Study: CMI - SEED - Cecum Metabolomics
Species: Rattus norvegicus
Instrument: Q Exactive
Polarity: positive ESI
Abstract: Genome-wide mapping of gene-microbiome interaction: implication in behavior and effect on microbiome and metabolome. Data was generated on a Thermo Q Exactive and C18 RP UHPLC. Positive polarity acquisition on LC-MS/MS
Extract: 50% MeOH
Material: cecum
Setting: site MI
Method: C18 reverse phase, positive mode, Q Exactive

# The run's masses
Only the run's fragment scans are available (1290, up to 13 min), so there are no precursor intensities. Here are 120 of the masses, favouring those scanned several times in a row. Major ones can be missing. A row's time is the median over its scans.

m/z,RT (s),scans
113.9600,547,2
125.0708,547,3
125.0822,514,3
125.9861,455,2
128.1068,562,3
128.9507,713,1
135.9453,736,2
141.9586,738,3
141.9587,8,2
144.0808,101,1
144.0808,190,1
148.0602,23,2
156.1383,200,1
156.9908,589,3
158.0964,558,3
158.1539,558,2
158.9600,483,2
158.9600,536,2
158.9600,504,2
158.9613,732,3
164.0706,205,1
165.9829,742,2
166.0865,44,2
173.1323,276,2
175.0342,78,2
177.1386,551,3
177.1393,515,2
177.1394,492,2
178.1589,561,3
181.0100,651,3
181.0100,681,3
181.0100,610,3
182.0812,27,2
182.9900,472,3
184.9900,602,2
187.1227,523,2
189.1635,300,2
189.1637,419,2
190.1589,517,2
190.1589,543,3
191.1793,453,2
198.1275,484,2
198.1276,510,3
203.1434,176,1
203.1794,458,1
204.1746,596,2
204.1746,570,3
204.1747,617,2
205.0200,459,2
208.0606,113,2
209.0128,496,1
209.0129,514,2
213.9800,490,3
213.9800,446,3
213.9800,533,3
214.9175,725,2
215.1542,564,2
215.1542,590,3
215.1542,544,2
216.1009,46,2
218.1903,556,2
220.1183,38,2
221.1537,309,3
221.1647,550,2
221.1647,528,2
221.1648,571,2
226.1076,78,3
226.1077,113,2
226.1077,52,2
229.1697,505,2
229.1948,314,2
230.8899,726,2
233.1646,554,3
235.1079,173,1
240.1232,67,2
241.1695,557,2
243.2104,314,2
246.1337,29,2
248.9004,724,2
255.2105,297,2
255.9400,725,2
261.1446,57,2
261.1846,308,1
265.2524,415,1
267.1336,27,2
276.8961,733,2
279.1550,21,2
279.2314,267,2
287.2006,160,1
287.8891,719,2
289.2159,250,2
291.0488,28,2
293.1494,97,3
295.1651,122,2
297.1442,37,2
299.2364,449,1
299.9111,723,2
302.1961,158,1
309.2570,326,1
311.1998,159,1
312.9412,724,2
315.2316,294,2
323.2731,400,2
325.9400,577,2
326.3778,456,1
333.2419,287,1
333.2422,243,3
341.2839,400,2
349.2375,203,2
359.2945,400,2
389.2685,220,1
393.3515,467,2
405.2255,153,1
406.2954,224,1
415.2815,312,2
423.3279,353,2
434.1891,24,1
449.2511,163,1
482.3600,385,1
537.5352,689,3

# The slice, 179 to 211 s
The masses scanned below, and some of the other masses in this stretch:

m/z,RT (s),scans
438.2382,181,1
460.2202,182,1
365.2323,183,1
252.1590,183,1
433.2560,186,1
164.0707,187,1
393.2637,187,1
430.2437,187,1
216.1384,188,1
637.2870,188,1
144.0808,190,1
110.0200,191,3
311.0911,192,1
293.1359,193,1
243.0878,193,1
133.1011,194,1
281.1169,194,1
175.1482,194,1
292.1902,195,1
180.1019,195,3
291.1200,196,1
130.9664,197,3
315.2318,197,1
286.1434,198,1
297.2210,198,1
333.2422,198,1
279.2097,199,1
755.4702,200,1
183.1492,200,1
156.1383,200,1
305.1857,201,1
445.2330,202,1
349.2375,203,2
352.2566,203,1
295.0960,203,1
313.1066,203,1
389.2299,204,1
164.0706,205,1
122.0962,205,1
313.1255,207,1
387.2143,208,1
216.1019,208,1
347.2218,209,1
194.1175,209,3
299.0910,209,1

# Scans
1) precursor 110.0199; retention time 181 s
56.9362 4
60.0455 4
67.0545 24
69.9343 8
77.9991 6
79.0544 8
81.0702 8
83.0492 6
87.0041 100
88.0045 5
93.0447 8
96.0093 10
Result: Reads as inorganic or metal-containing ion. This scan alone may not settle the call.

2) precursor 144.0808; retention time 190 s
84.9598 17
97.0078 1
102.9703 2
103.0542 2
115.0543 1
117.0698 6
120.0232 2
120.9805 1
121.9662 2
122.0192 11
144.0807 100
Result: Ion formula C10H10N+; adduct and structure open. Another ion of the same compound would help confirm this.

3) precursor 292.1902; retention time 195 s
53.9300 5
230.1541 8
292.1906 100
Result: Ion C17H26NO3+, likely [M+H]+ of C17H25NO3; structure open. This scan alone may not settle the call.
Assigned peaks:
292.1906 = C17H26NO3+ precursor
230.1541 = C15H20NO+ (loss of C2H6O2)

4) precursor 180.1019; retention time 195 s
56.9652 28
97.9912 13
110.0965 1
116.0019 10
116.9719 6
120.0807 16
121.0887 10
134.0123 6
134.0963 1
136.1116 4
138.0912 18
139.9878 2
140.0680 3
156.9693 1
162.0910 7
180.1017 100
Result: Ion formula C10H14NO2+; adduct and structure open.

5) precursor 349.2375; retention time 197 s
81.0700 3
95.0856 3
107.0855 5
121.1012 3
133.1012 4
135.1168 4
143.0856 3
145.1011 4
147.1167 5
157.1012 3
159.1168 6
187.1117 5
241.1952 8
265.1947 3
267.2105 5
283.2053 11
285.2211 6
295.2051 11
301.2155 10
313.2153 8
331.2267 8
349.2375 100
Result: [M+H]+ of C21H32O4; best candidate, uncertain: Alfadolone, CC12CC(=O)C3C(CCC4CC(O)CCC43C)C1CCC2C(=O)CO. Class: Steroids and steroid derivatives.
Assigned peaks:
349.2375 = C21H33O4+ precursor
331.2267 = C21H31O3+ (loss of H2O)
313.2153 = C21H29O2+ (loss of 2 H2O)
301.2155 = C20H29O2+ (loss of CH4O2)
295.2051 = C21H27O+ (loss of 3 H2O)
285.2211 = C20H29O+ (loss of CH2O2 + H2O)
283.2053 = C20H27O+
267.2105 = C20H27+
265.1947 = C20H25+
241.1952 = C18H25+ (loss of C3H8O4)
187.1117 = C13H15O+ (loss of C8H18O3)
159.1168 = C12H15+ (loss of C9H18O4)
157.1012 = C12H13+ (loss of C9H20O4)
147.1167 = C11H15+
145.1011 = C11H13+
143.0856 = C11H11+
135.1168 = C10H15+
133.1012 = C10H13+
121.1012 = C9H13+
107.0855 = C8H11+
95.0856 = C7H11+
81.0700 = C6H9+
Possible structures for C21H32O4 [M+H]+ (probability):
Alfadolone, CC12CC(=O)C3C(CCC4CC(O)CCC43C)C1CCC2C(=O)CO 61%
CC(=O)C1(O)CCC2C3CCC4CC(O)CCC4(C)C3C(=O)CC21C 7%
CC12CCCCC1CCC1C2C2CC3(C(O)O2)C(C(=O)CO)CCC13 5%
CC12CCC(O)CC1CCC1C2C(=O)CC2(C)C1CCC(=O)C2(C)O 4%
something else 23%

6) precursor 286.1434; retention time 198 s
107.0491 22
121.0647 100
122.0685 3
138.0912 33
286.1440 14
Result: [M+H]+ of C17H19NO3, probably 3-(4-hydroxyphenyl)-N-[2-(4-hydroxyphenyl)ethyl]propanamide, O=C(CCc1ccc(O)cc1)NCCc1ccc(O)cc1. Class: Phenols.
Assigned peaks:
286.1440 = C17H20NO3+ precursor
138.0912 = C8H12NO+ (loss of C9H8O2)
121.0647 = C8H9O+ (loss of C9H11NO2)
107.0491 = C7H7O+ hydroxybenzyl
Possible structures for C17H19NO3 [M+H]+ (probability):
3-(4-hydroxyphenyl)-N-[2-(4-hydroxyphenyl)ethyl]propanamide, O=C(CCc1ccc(O)cc1)NCCc1ccc(O)cc1 72%
something else 28%

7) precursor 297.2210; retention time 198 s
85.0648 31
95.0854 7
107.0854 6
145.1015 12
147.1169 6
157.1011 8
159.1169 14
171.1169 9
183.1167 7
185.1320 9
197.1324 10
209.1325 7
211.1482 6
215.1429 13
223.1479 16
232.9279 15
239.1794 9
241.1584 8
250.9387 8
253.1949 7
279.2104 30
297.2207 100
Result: Ion formula probably C21H29O+.
Assigned peaks:
297.2207 = C21H29O+ precursor
279.2104 = C21H27+ (loss of H2O)
253.1949 = C19H25+ (loss of C2H4O)
241.1584 = C17H21O+ (loss of C4H8)
239.1794 = C18H23+ (loss of C3H6O)
223.1479 = C17H19+ (loss of C4H10O)
215.1429 = C15H19O+ (loss of C6H10)
211.1482 = C16H19+ (loss of C5H10O)
209.1325 = C16H17+ (loss of C5H12O)
197.1324 = C15H17+ (loss of C6H12O)
185.1320 = C14H17+ (loss of C7H12O)
183.1167 = C14H15+ (loss of C7H14O)
171.1169 = C13H15+ (loss of C8H14O)
159.1169 = C12H15+ (loss of C9H14O)
157.1011 = C12H13+ (loss of C9H16O)
147.1169 = C11H15+ (loss of C10H14O)
145.1015 = C11H13+ (loss of C10H16O)
107.0854 = C8H11+ (loss of C13H18O)
95.0854 = C7H11+
85.0648 = C5H9O+

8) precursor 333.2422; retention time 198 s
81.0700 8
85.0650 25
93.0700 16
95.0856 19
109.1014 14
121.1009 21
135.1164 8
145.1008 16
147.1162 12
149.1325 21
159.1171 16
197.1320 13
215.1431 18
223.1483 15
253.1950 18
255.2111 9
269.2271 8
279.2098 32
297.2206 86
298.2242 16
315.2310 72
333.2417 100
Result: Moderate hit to Alfaxalone, CC(=O)C1CCC2C3CCC4CC(O)CCC4(C)C3C(=O)CC12C; C21H32O3 as [M+H]+. The formula is firmer than the structure. Compound class: Lipids and lipid-like molecules > Steroids and steroid derivatives.
Assigned peaks:
333.2417 = C21H33O3+ precursor
315.2310 = C21H31O2+ (loss of H2O)
297.2206 = C21H29O+ (loss of 2 H2O)
279.2098 = C21H27+ (loss of 3 H2O)
255.2111 = C19H27+ (loss of C2H6O3)
215.1431 = C15H19O+ (loss of C6H14O2)
159.1171 = C12H15+ (loss of C9H18O3)
149.1325 = C11H17+ (loss of C10H16O3)
147.1162 = C11H15+ (loss of C10H18O3)
145.1008 = C11H13+ (loss of C10H20O3)
135.1164 = C10H15+ (loss of C11H18O3)
121.1009 = C9H13+
109.1014 = C8H13+
95.0856 = C7H11+
93.0700 = C7H9+
85.0650 = C5H9O+
81.0700 = C6H9+

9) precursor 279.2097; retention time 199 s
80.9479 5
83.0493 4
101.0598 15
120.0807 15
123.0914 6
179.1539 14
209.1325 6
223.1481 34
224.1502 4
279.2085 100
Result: Neutral losses: C4H8 to 223.1481.

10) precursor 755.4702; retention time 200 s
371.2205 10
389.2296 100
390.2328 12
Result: Ion formula C42H68NaO10+; adduct and structure open. Class: Fatty Acyls.
Assigned peaks:
389.2296 = C21H34NaO5+

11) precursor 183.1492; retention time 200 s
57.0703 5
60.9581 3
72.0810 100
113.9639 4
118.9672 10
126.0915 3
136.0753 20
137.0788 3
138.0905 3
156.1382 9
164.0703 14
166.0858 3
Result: Ion formula C10H19N2O+; adduct and structure open.
Assigned peaks:
156.1382 = C9H18NO+ (loss of HCN)
72.0810 = C4H10N+ (loss of C6H9NO)
57.0703 = C4H9+ (loss of C6H10N2O)

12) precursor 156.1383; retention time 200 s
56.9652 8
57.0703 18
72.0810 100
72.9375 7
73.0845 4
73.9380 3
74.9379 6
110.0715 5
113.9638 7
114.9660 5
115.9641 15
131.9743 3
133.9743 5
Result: Ion C9H18NO+, likely [M+H]+ of C9H17NO; structure open.
Assigned peaks:
72.0810 = C4H10N+ (loss of C5H8O)
57.0703 = C4H9+ (loss of C5H9NO)

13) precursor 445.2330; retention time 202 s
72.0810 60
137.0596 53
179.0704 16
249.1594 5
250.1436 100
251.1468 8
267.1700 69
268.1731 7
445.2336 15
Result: [M+H]+ of C24H32N2O6; best candidate, uncertain: JBIR-94, COc1cc(CCC(=O)NCCCCNC(=O)CCc2ccc(O)c(OC)c2)ccc1O. Class: Phenols.
Assigned peaks:
445.2336 = C24H33N2O6+ precursor
267.1700 = C14H23N2O3+ (loss of C10H10O3)
250.1436 = C14H20NO3+ (loss of C10H13NO3)
249.1594 = C14H21N2O2+ (loss of C10H12O4)
179.0704 = C10H11O3+
137.0596 = C8H9O2+
72.0810 = C4H10N+
Possible structures for C24H32N2O6 [M+H]+ (probability):
JBIR-94, COc1cc(CCC(=O)NCCCCNC(=O)CCc2ccc(O)c(OC)c2)ccc1O 70%
something else 30%

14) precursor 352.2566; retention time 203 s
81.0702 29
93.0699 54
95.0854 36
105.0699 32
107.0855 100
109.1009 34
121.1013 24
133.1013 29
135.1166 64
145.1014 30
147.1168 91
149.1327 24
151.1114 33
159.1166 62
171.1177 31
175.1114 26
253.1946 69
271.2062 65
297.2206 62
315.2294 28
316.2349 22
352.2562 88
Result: Neutral losses: 2 H2O to 316.2349. Fragments with one fitting formula: 151.1114 C10H15O+, 149.1327 C11H17+, 147.1168 C11H15+, 145.1014 C11H13+, 135.1166 C10H15+, 133.1013 C10H13+, 121.1013 C9H13+, 109.1009 C8H13+, 107.0855 C8H11+, 105.0699 C8H9+, 95.0854 C7H11+, 93.0699 C7H9+, 81.0702 C6H9+.

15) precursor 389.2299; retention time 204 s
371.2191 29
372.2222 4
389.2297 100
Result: [M+Na]+ of C21H34O5; best candidate, uncertain: Arbaprostil, CCCCCC(C)(O)C=CC1C(O)CC(=O)C1CC=CCCCC(=O)O. Class: Fatty Acyls.
Assigned peaks:
389.2297 = C21H34NaO5+ precursor
371.2191 = C21H32NaO4+ (loss of H2O)
Possible structures for C21H34O5 [M+Na]+ (probability):
Arbaprostil, CCCCCC(C)(O)C=CC1C(O)CC(=O)C1CC=CCCCC(=O)O 65%
Prostaglandin E2 methyl ester, CCCCCC(O)C=CC1C(O)CC(=O)C1CC=CCCCC(=O)OC 4%
CCCCCC(O)C=CC1C(CCCCCCC(=O)O)=C(C=O)CC1O 3%
something else 28%

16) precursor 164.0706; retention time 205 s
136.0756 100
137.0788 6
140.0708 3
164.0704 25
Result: Ion formula C9H10NO2+; adduct and structure open. This scan alone may not settle the call.
Assigned peaks:
164.0704 = C9H10NO2+ precursor
136.0756 = C8H10NO+ (loss of CO)

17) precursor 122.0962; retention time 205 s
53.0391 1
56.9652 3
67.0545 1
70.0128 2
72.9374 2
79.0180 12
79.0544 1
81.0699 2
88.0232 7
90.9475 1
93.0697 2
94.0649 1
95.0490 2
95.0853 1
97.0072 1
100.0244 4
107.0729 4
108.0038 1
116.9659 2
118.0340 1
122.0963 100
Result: Ion C8H12N+, likely [M+H]+ of C8H11N; structure open.

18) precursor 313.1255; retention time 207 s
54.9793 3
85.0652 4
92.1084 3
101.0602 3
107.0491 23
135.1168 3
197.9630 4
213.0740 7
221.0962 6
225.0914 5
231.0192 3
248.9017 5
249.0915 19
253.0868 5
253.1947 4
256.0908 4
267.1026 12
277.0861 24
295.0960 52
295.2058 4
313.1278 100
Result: Fragments with one fitting formula: 135.1168 C10H15+, 107.0491 C7H7O+, 101.0602 C5H9O2+, 85.0652 C5H9O+.

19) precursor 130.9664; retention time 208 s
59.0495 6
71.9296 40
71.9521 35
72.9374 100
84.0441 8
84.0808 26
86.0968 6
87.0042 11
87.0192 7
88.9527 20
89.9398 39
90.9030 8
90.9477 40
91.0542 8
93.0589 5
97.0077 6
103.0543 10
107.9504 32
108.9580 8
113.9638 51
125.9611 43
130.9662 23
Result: Reads as inorganic or metal-containing ion.

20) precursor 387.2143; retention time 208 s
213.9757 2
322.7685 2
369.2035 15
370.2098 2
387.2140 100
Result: Ion formula C21H32NaO5+; adduct and structure open.
Assigned peaks:
387.2140 = C21H32NaO5+ precursor
369.2035 = C21H30NaO4+ (loss of H2O)
Possible structures for C21H32O5 [M+Na]+ (probability):
CCC=CCC(O)C=CC1C(O)CC2OC(=CCCCCC(=O)O)CC21 12%
brassicicene F, COCC1(O)CCC2C1=CC1C(=C(C(C)C)C(=O)C1(C)O)CC(O)C2C 4%
something else 84%

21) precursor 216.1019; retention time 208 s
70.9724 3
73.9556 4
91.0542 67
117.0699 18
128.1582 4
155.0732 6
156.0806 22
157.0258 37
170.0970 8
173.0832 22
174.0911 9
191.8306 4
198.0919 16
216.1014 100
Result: Ion formula C13H14NO2+; adduct and structure open.
Assigned peaks:
216.1014 = C13H14NO2+ precursor
198.0919 = C13H12NO+ (loss of H2O)
174.0911 = C11H12NO+ (loss of C2H2O)
173.0832 = C11H11NO+•
170.0970 = C12H12N+ (loss of CH2O2)
156.0806 = C11H10N+ (loss of C2H4O2)
117.0699 = C9H9+ (loss of C4H5NO2)
91.0542 = C7H7+ (loss of C6H7NO2)

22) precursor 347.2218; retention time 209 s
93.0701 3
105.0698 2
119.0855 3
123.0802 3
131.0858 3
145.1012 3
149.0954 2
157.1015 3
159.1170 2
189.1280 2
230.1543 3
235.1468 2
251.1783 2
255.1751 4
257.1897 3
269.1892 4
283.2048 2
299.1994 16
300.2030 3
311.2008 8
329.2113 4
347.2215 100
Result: Ion formula C21H31O4+; adduct and structure open.
Assigned peaks:
347.2215 = C21H31O4+ precursor
329.2113 = C21H29O3+ (loss of H2O)
311.2008 = C21H27O2+ (loss of 2 H2O)
299.1994 = C20H27O2+ (loss of CH4O2)
283.2048 = C20H27O+ (loss of CH2O2 + H2O)
269.1892 = C19H25O+ (loss of C2H6O3)
257.1897 = C18H25O+ (loss of C3H6O3)
255.1751 = C18H23O+ (loss of C3H8O3)
189.1280 = C13H17O+ (loss of C8H14O3)
159.1170 = C12H15+ (loss of C9H16O4)
157.1015 = C12H13+ (loss of C9H18O4)
149.0954 = C10H13O+ (loss of C11H18O3)
145.1012 = C11H13+
131.0858 = C10H11+
123.0802 = C8H11O+
119.0855 = C9H11+
105.0698 = C8H9+
93.0701 = C7H9+

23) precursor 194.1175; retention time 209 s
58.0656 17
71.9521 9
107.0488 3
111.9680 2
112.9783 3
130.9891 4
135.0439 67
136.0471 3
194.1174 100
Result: Ion C11H16NO2+, likely [M]+ of C11H16NO2; structure open.
Assigned peaks:
194.1174 = C11H16NO2+ precursor
135.0439 = C8H7O2+ (loss of C3H9N)
107.0488 = C7H7O+ (loss of C4H9NO)
58.0656 = C3H8N+ (loss of C8H8O2)
Possible structures for C11H16NO2 [M]+ (probability):
(4-carboxyphenyl)methyl-trimethylazanium, C[N+](C)(C)Cc1ccc(C(=O)O)cc1 48%
(3-carboxyphenyl)methyl-trimethylazanium, C[N+](C)(C)Cc1cccc(C(=O)O)c1 3%
something else 49%

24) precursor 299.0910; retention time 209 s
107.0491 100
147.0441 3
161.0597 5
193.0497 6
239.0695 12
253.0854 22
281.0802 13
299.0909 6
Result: Ion formula C17H15O5+; adduct and structure open.
Assigned peaks:
299.0909 = C17H15O5+ precursor
281.0802 = C17H13O4+ (loss of H2O)
253.0854 = C16H13O3+ (loss of CH2O2)
239.0695 = C15H11O3+ (loss of C2H4O2)
193.0497 = C10H9O4+ (loss of C7H6O)
161.0597 = C10H9O2+ (loss of C7H6O3)
107.0491 = C7H7O+ (loss of C10H8O4)

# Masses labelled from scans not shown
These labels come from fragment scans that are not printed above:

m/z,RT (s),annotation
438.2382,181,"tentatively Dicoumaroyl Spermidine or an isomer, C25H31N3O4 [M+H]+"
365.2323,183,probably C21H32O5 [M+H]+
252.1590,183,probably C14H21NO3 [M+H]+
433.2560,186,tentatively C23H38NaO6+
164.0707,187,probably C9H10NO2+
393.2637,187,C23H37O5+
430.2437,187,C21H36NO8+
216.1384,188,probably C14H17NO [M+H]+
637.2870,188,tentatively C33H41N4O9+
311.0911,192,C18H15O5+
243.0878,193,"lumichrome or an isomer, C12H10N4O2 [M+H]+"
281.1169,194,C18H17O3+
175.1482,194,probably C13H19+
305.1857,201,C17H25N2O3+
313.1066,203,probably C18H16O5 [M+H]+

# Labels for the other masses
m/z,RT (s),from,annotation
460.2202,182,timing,probably [M+Na]+ of the molecule that gives 438.2382 (tentatively Dicoumaroyl Spermidine or an isomer)
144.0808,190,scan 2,probably C10H10N+
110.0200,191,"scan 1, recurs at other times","probably an inorganic or metal-containing ion (perhaps background, or a peak's tail)"
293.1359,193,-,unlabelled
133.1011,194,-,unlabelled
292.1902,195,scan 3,probably C17H25NO3 [M+H]+
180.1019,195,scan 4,probably C10H14NO2+
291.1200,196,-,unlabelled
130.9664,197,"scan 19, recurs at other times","probably an inorganic or metal-containing ion (perhaps background, or a peak's tail)"
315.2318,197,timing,probably [M+H-H2O]+ of the molecule that gives 333.2422 (tentatively Alfaxalone or an isomer)
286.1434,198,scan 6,"likely 3-(4-hydroxyphenyl)-N-[2-(4-hydroxyphenyl)ethyl]propanamide, C17H19NO3 [M+H]+"
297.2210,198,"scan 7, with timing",probably [M+H-2H2O]+ of the molecule that gives 333.2422 (tentatively Alfaxalone or an isomer)
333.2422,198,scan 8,"tentatively Alfaxalone or an isomer, C21H32O3 [M+H]+"
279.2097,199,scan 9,unlabelled
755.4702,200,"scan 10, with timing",probably [2M+Na]+ of the molecule that gives 389.2299 (tentatively Arbaprostil)
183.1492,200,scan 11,C10H19N2O+
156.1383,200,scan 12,probably C9H17NO [M+H]+
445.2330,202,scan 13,"tentatively JBIR-94, C24H32N2O6 [M+H]+"
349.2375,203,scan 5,"tentatively Alfadolone, C21H32O4 [M+H]+"
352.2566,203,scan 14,unlabelled
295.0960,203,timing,probably [M+H-H2O]+ of the molecule that gives 313.1066 (C18H16O5)
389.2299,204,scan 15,"tentatively Arbaprostil, C21H34O5 [M+Na]+"
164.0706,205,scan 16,probably C9H10NO2+
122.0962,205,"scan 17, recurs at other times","probably C8H11N [M+H]+ (perhaps background, or a peak's tail)"
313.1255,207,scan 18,unlabelled
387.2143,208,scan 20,C21H32NaO5+
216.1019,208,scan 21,C13H14NO2+
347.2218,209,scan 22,C21H31O4+
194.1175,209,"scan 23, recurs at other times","probably C11H16NO2 [M]+ (perhaps background, or a peak's tail)"
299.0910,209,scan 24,C17H15O5+

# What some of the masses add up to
- At 181 s, 2 masses probably come from one molecule, tentatively Dicoumaroyl Spermidine or an isomer (C25H31N3O4): 438.2382 [M+H]+ and 460.2202 [M+Na]+.
- At 198 s, 3 masses probably come from one molecule, tentatively Alfaxalone or an isomer (C21H32O3): 333.2422 [M+H]+, 315.2318 [M+H-H2O]+ and 297.2210 [M+H-2H2O]+.
- At 203 s, 2 masses probably come from one molecule, C18H16O5: 313.1066 [M+H]+ and 295.0960 [M+H-H2O]+.
- At 204 s, 2 masses probably come from one molecule, tentatively Arbaprostil (C21H34O5): 389.2299 [M+Na]+ and 755.4702 [2M+Na]+.